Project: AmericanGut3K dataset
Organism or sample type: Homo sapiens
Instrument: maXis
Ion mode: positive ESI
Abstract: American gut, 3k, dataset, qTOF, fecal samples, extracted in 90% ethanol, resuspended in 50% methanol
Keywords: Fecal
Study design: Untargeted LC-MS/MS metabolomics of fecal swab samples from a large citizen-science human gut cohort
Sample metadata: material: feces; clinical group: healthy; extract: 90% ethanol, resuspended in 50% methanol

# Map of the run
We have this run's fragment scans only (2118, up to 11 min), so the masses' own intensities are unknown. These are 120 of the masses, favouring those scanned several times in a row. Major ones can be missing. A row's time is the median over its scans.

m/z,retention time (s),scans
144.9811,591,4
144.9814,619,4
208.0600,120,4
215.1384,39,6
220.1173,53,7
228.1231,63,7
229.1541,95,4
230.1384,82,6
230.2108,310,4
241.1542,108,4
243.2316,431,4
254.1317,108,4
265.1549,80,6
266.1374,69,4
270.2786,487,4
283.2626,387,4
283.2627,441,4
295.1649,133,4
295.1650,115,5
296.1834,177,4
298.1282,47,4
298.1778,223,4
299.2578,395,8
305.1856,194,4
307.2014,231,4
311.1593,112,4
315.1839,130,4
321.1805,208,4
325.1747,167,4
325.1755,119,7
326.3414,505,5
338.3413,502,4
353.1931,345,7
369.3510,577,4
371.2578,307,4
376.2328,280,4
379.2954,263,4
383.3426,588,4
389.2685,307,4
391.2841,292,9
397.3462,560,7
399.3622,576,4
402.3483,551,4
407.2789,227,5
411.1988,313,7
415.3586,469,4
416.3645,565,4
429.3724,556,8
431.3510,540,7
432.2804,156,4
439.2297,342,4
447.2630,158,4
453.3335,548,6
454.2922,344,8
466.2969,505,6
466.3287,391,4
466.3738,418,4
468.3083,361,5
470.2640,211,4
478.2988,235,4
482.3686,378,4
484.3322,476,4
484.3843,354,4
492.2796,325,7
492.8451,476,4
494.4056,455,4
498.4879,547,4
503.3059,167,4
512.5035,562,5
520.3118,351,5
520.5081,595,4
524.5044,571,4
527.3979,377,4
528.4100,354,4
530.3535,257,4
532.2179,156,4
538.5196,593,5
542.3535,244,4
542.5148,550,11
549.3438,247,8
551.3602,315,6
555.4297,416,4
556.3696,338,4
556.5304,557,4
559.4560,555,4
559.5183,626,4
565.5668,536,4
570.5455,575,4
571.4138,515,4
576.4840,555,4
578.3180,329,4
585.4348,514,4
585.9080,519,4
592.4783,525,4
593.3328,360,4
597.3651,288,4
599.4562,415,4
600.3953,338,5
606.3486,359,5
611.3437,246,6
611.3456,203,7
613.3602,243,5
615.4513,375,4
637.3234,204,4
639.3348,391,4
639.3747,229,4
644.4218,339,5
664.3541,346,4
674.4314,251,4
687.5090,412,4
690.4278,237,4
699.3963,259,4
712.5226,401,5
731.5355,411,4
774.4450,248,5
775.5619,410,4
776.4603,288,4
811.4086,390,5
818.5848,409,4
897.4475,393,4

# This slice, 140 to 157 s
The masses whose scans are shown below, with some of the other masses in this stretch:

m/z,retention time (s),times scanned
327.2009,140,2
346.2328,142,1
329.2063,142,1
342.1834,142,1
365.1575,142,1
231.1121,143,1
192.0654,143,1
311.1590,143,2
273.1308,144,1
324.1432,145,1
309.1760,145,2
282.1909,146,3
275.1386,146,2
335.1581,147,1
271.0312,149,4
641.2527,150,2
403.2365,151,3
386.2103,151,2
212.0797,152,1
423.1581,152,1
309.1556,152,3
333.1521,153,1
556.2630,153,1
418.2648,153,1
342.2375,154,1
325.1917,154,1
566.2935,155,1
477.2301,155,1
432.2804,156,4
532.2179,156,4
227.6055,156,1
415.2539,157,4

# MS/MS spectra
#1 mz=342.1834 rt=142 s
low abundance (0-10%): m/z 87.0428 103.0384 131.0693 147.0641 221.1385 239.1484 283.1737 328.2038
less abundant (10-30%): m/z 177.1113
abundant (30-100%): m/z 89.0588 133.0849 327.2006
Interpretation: Likely magnesium adduct ion: MgC18H28N3S+.

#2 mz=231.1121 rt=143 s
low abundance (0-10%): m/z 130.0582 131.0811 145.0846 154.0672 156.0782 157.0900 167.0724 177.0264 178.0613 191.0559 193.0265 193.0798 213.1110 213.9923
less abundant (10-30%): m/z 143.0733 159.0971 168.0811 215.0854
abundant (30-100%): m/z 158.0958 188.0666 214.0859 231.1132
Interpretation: Likely Tetrahydroharman-3-carboxylic acid, CC1NC(C(=O)O)Cc2c1[nH]c1ccccc21 (C13H14N2O2, [M+H]+). Likely class: Harmala alkaloids. This scan alone may not settle the call.
Assigned peaks:
- 131.0811: C5H11N2O2+
- 143.0733: C10H9N+•
- 158.0958: C11H12N+
- 214.0859: C13H12NO2+
- 231.1132: C13H15N2O2+ precursor
Structure candidates for C13H14N2O2 [M+H]+, most likely first:
- Tetrahydroharman-3-carboxylic acid, CC1NC(C(=O)O)Cc2c1[nH]c1ccccc21 0.77
- not listed 0.23

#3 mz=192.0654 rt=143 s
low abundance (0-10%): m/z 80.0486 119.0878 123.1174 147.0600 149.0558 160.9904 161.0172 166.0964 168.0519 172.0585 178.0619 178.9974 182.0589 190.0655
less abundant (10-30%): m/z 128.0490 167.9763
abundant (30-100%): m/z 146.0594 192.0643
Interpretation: Tentatively 5-hydroxyindole-3-acetic acid, O=C(O)Cc1c[nH]c2ccc(O)cc12 or a related isomer (C10H9NO3, [M+H]+). This scan alone may not settle the call.
Assigned peaks:
- 128.0490: C9H6N+
- 146.0594: C9H8NO+
- 192.0643: C10H10NO3+ precursor
Structure candidates for C10H9NO3 [M+H]+, most likely first:
- 5-hydroxyindole-3-acetic acid, O=C(O)Cc1c[nH]c2ccc(O)cc12 0.13
- (2-oxo-2,3-dihydro-1H-indol-3-yl)acetic acid, O=C(O)CC1C(O)=Nc2ccccc21 0.08
- not listed 0.79

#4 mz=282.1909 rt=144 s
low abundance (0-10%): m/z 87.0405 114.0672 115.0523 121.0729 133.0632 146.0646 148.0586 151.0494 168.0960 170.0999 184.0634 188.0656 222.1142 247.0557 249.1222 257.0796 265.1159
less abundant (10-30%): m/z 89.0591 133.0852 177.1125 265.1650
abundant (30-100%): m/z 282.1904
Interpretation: Tentative composition C12H28NO6+.
Assigned peaks:
- 89.0591: C4H9O2+
- 133.0632: C9H9O+
- 133.0852: C6H13O3+
- 265.1650: C12H25O6+
- 282.1904: C12H28NO6+ precursor

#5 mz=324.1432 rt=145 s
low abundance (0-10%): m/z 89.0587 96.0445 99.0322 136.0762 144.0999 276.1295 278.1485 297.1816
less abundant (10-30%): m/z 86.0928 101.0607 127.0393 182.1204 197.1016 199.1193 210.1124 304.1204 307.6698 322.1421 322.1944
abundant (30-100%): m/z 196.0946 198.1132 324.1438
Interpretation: Low-mass fragments fit 127.0393 C6H7O3+, 96.0445 C5H6NO+, 89.0587 C4H9O2+.

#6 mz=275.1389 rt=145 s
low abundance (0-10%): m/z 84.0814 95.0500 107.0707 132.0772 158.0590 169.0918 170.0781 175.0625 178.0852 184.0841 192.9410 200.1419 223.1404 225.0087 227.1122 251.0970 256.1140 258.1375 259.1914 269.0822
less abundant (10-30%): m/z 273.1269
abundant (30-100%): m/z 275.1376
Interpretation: Tentative composition C15H19N2O3+. This scan alone may not settle the call.

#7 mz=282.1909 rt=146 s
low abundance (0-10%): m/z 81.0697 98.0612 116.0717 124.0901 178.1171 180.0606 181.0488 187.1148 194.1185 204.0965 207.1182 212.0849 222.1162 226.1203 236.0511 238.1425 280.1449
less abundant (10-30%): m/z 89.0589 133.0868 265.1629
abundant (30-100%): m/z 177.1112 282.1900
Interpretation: The ion is C12H28NO6+. This scan alone may not settle the call.
Assigned peaks:
- 81.0697: C6H9+
- 89.0589: C4H9O2+
- 177.1112: C8H17O4+
- 265.1629: C12H25O6+
- 282.1900: C12H28NO6+ precursor

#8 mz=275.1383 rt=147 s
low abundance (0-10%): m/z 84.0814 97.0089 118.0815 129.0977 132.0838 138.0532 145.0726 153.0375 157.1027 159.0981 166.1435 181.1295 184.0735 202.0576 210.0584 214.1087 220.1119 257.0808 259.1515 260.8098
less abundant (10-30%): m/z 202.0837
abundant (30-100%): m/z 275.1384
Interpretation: Precursor loses C3H9NO2 to 184.0735. Low-mass fragments fit 84.0814 C5H10N+.

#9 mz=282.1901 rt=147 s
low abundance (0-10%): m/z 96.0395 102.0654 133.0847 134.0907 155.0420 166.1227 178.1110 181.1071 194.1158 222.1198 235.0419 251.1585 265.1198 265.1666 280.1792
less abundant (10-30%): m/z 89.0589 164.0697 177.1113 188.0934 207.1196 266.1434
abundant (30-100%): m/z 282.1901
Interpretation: Tentative composition C12H28NO6+.

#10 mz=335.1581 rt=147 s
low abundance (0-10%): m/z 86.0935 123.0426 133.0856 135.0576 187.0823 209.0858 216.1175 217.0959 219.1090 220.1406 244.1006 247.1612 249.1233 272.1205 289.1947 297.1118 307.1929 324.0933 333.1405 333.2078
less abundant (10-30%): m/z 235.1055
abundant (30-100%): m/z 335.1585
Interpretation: Low-mass fragments fit 133.0856 C6H13O3+.

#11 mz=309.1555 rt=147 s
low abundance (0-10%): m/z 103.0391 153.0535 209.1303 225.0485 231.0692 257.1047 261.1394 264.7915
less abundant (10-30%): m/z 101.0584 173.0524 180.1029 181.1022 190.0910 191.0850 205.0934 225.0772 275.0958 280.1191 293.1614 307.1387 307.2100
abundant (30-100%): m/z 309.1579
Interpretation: Low-mass fragments fit 103.0391 C4H7O3+.

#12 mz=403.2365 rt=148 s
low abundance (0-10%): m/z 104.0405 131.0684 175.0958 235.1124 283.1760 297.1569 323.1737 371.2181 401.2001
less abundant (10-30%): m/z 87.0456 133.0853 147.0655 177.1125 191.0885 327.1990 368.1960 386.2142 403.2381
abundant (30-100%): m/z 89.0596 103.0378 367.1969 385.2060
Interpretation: Reads as metal adduct ion.

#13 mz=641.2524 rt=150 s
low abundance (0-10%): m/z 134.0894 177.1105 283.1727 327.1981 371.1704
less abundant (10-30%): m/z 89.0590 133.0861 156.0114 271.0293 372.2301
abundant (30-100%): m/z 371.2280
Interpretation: Low-mass fragments fit 133.0861 C6H13O3+, 89.0590 C4H9O2+.

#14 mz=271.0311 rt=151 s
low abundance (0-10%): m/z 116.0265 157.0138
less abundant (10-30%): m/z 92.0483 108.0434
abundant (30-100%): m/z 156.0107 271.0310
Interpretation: Neutral formula C9H10N4O2S2 ([M+H]+); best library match sulfamethizole, SMILES Cc1nnc(NS(=O)(=O)c2ccc(N)cc2)s1. Compound class: Benzene and substituted derivatives.
Assigned peaks:
- 92.0483: C6H6N+
- 108.0434: C6H6NO+
- 116.0265: C3H6N3S+
- 156.0107: C6H6NO2S+
- 271.0310: C9H11N4O2S2+ precursor

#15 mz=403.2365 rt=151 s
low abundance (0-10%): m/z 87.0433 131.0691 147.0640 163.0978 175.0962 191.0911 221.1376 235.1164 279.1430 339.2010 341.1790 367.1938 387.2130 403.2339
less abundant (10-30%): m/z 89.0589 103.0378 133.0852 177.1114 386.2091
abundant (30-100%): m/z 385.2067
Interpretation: Likely magnesium adduct ion: MgC14H36N4O6Na+.

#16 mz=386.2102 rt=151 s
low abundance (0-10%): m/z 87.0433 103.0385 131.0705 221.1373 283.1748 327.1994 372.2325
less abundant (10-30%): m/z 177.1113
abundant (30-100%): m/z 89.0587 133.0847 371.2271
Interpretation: Likely magnesium adduct ion: MgC13H34N2O9+. This scan alone may not settle the call.

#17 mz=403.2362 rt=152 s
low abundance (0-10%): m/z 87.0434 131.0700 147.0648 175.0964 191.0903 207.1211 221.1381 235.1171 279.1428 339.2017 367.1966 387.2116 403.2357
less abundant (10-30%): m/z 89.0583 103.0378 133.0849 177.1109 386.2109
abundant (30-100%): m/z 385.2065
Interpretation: Likely magnesium adduct ion: MgC14H36N4O6Na+.

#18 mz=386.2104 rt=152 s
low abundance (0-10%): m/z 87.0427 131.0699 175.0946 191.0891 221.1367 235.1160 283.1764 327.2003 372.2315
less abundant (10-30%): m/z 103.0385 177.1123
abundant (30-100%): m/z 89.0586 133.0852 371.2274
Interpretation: Likely magnesium adduct ion: MgC13H34N2O9+. This scan alone may not settle the call.

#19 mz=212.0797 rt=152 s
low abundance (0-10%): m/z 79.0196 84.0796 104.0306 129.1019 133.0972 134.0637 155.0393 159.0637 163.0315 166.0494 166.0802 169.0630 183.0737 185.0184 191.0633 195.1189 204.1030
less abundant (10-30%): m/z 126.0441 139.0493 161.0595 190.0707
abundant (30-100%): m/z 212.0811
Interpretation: Low-mass fragments fit 139.0493 C6H7N2O2+, 129.1019 C6H13N2O+.

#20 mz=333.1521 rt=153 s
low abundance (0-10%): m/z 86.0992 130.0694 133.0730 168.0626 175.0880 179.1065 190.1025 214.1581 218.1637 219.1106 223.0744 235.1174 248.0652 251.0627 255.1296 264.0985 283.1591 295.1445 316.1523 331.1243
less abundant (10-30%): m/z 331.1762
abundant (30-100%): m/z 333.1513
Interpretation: Tentative composition C13H26NaO8+. Another ion of the same compound would help confirm this.

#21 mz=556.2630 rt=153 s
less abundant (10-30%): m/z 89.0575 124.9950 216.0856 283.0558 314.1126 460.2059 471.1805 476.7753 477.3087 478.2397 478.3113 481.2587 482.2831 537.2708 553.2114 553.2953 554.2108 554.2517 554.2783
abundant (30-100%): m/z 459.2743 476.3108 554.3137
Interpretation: Tentative composition C20H46NO14S+. The call may need more than this one scan.

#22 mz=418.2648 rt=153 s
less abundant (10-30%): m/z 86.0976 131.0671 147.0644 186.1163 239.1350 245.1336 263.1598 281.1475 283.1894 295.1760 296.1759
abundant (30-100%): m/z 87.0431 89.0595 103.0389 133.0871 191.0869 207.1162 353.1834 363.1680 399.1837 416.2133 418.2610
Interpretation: Low-mass fragments fit 103.0389 C4H7O3+, 89.0595 C4H9O2+, 87.0431 C4H7O2+.

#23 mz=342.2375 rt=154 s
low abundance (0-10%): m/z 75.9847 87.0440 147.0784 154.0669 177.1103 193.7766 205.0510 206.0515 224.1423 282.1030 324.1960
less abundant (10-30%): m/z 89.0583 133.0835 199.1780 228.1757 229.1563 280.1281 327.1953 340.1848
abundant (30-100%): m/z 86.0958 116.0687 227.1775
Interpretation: Tentative composition C17H32N3O4+.

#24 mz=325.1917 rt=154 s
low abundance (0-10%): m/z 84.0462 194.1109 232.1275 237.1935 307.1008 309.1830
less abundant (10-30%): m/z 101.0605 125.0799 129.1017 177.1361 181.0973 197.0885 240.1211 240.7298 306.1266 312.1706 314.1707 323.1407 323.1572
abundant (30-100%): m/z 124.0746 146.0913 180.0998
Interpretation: Tentative composition C20H25N2O2+. Much of the strong signal is not assigned to this ion.

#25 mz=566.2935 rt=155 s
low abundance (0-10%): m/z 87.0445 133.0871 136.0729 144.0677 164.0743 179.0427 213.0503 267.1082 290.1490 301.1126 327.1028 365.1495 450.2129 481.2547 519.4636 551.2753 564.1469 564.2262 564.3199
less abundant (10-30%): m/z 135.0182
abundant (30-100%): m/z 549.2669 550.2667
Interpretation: Precursor loses NH3 to 549.2669. Low-mass fragments fit 87.0445 C4H7O2+.

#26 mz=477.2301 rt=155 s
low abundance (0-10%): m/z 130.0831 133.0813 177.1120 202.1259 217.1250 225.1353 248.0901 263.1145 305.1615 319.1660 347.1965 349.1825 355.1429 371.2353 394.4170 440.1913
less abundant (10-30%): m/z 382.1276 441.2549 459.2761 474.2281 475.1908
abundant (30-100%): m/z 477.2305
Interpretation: Tentative composition C20H38NaO11+. Another ion of the same compound would help confirm this.

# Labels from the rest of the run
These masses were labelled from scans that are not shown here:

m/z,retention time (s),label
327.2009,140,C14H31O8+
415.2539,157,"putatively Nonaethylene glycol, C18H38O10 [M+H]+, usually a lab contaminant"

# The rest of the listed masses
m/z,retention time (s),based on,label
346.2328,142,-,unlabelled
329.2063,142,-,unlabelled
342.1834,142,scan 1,"probably a magnesium adduct ion, in a PEG-type series, so probably a contaminant"
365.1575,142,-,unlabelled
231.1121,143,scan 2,"likely Tetrahydroharman-3-carboxylic acid, C13H14N2O2 [M+H]+"
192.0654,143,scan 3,"tentatively 5-hydroxyindole-3-acetic acid or an isomer, C10H9NO3 [M+H]+"
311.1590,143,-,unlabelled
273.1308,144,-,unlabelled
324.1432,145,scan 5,unlabelled
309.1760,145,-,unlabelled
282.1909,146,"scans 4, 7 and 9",tentatively C12H28NO6+
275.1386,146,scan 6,tentatively C15H19N2O3+
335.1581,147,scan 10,unlabelled
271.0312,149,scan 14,"putatively sulfamethizole, C9H10N4O2S2 [M+H]+, often an added standard"
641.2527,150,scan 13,unlabelled
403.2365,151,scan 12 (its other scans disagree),probably a metal adduct ion
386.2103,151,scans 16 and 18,"probably a magnesium adduct ion, in a PEG-type series, so probably a contaminant"
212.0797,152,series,"probably an ethoxylated polymer, one of a series with steps of C2H4O"
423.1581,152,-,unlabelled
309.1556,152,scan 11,unlabelled
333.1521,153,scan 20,tentatively C13H26NaO8+
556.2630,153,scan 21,tentatively C20H46NO14S+
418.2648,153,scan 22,unlabelled
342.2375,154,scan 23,tentatively C17H32N3O4+
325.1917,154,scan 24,tentatively C20H25N2O2+ (the spectrum may be mixed)
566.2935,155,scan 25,unlabelled
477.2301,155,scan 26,tentatively C20H38NaO11+
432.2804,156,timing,"probably [M+NH4]+ of the molecule that gives 415.2539 (putatively Nonaethylene glycol), usually a lab contaminant"
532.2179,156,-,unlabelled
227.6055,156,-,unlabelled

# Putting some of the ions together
- At 157 s, 2 masses probably come from one molecule, putatively Nonaethylene glycol (C18H38O10), usually a lab contaminant: 415.2539 [M+H]+ and 432.2804 [M+NH4]+.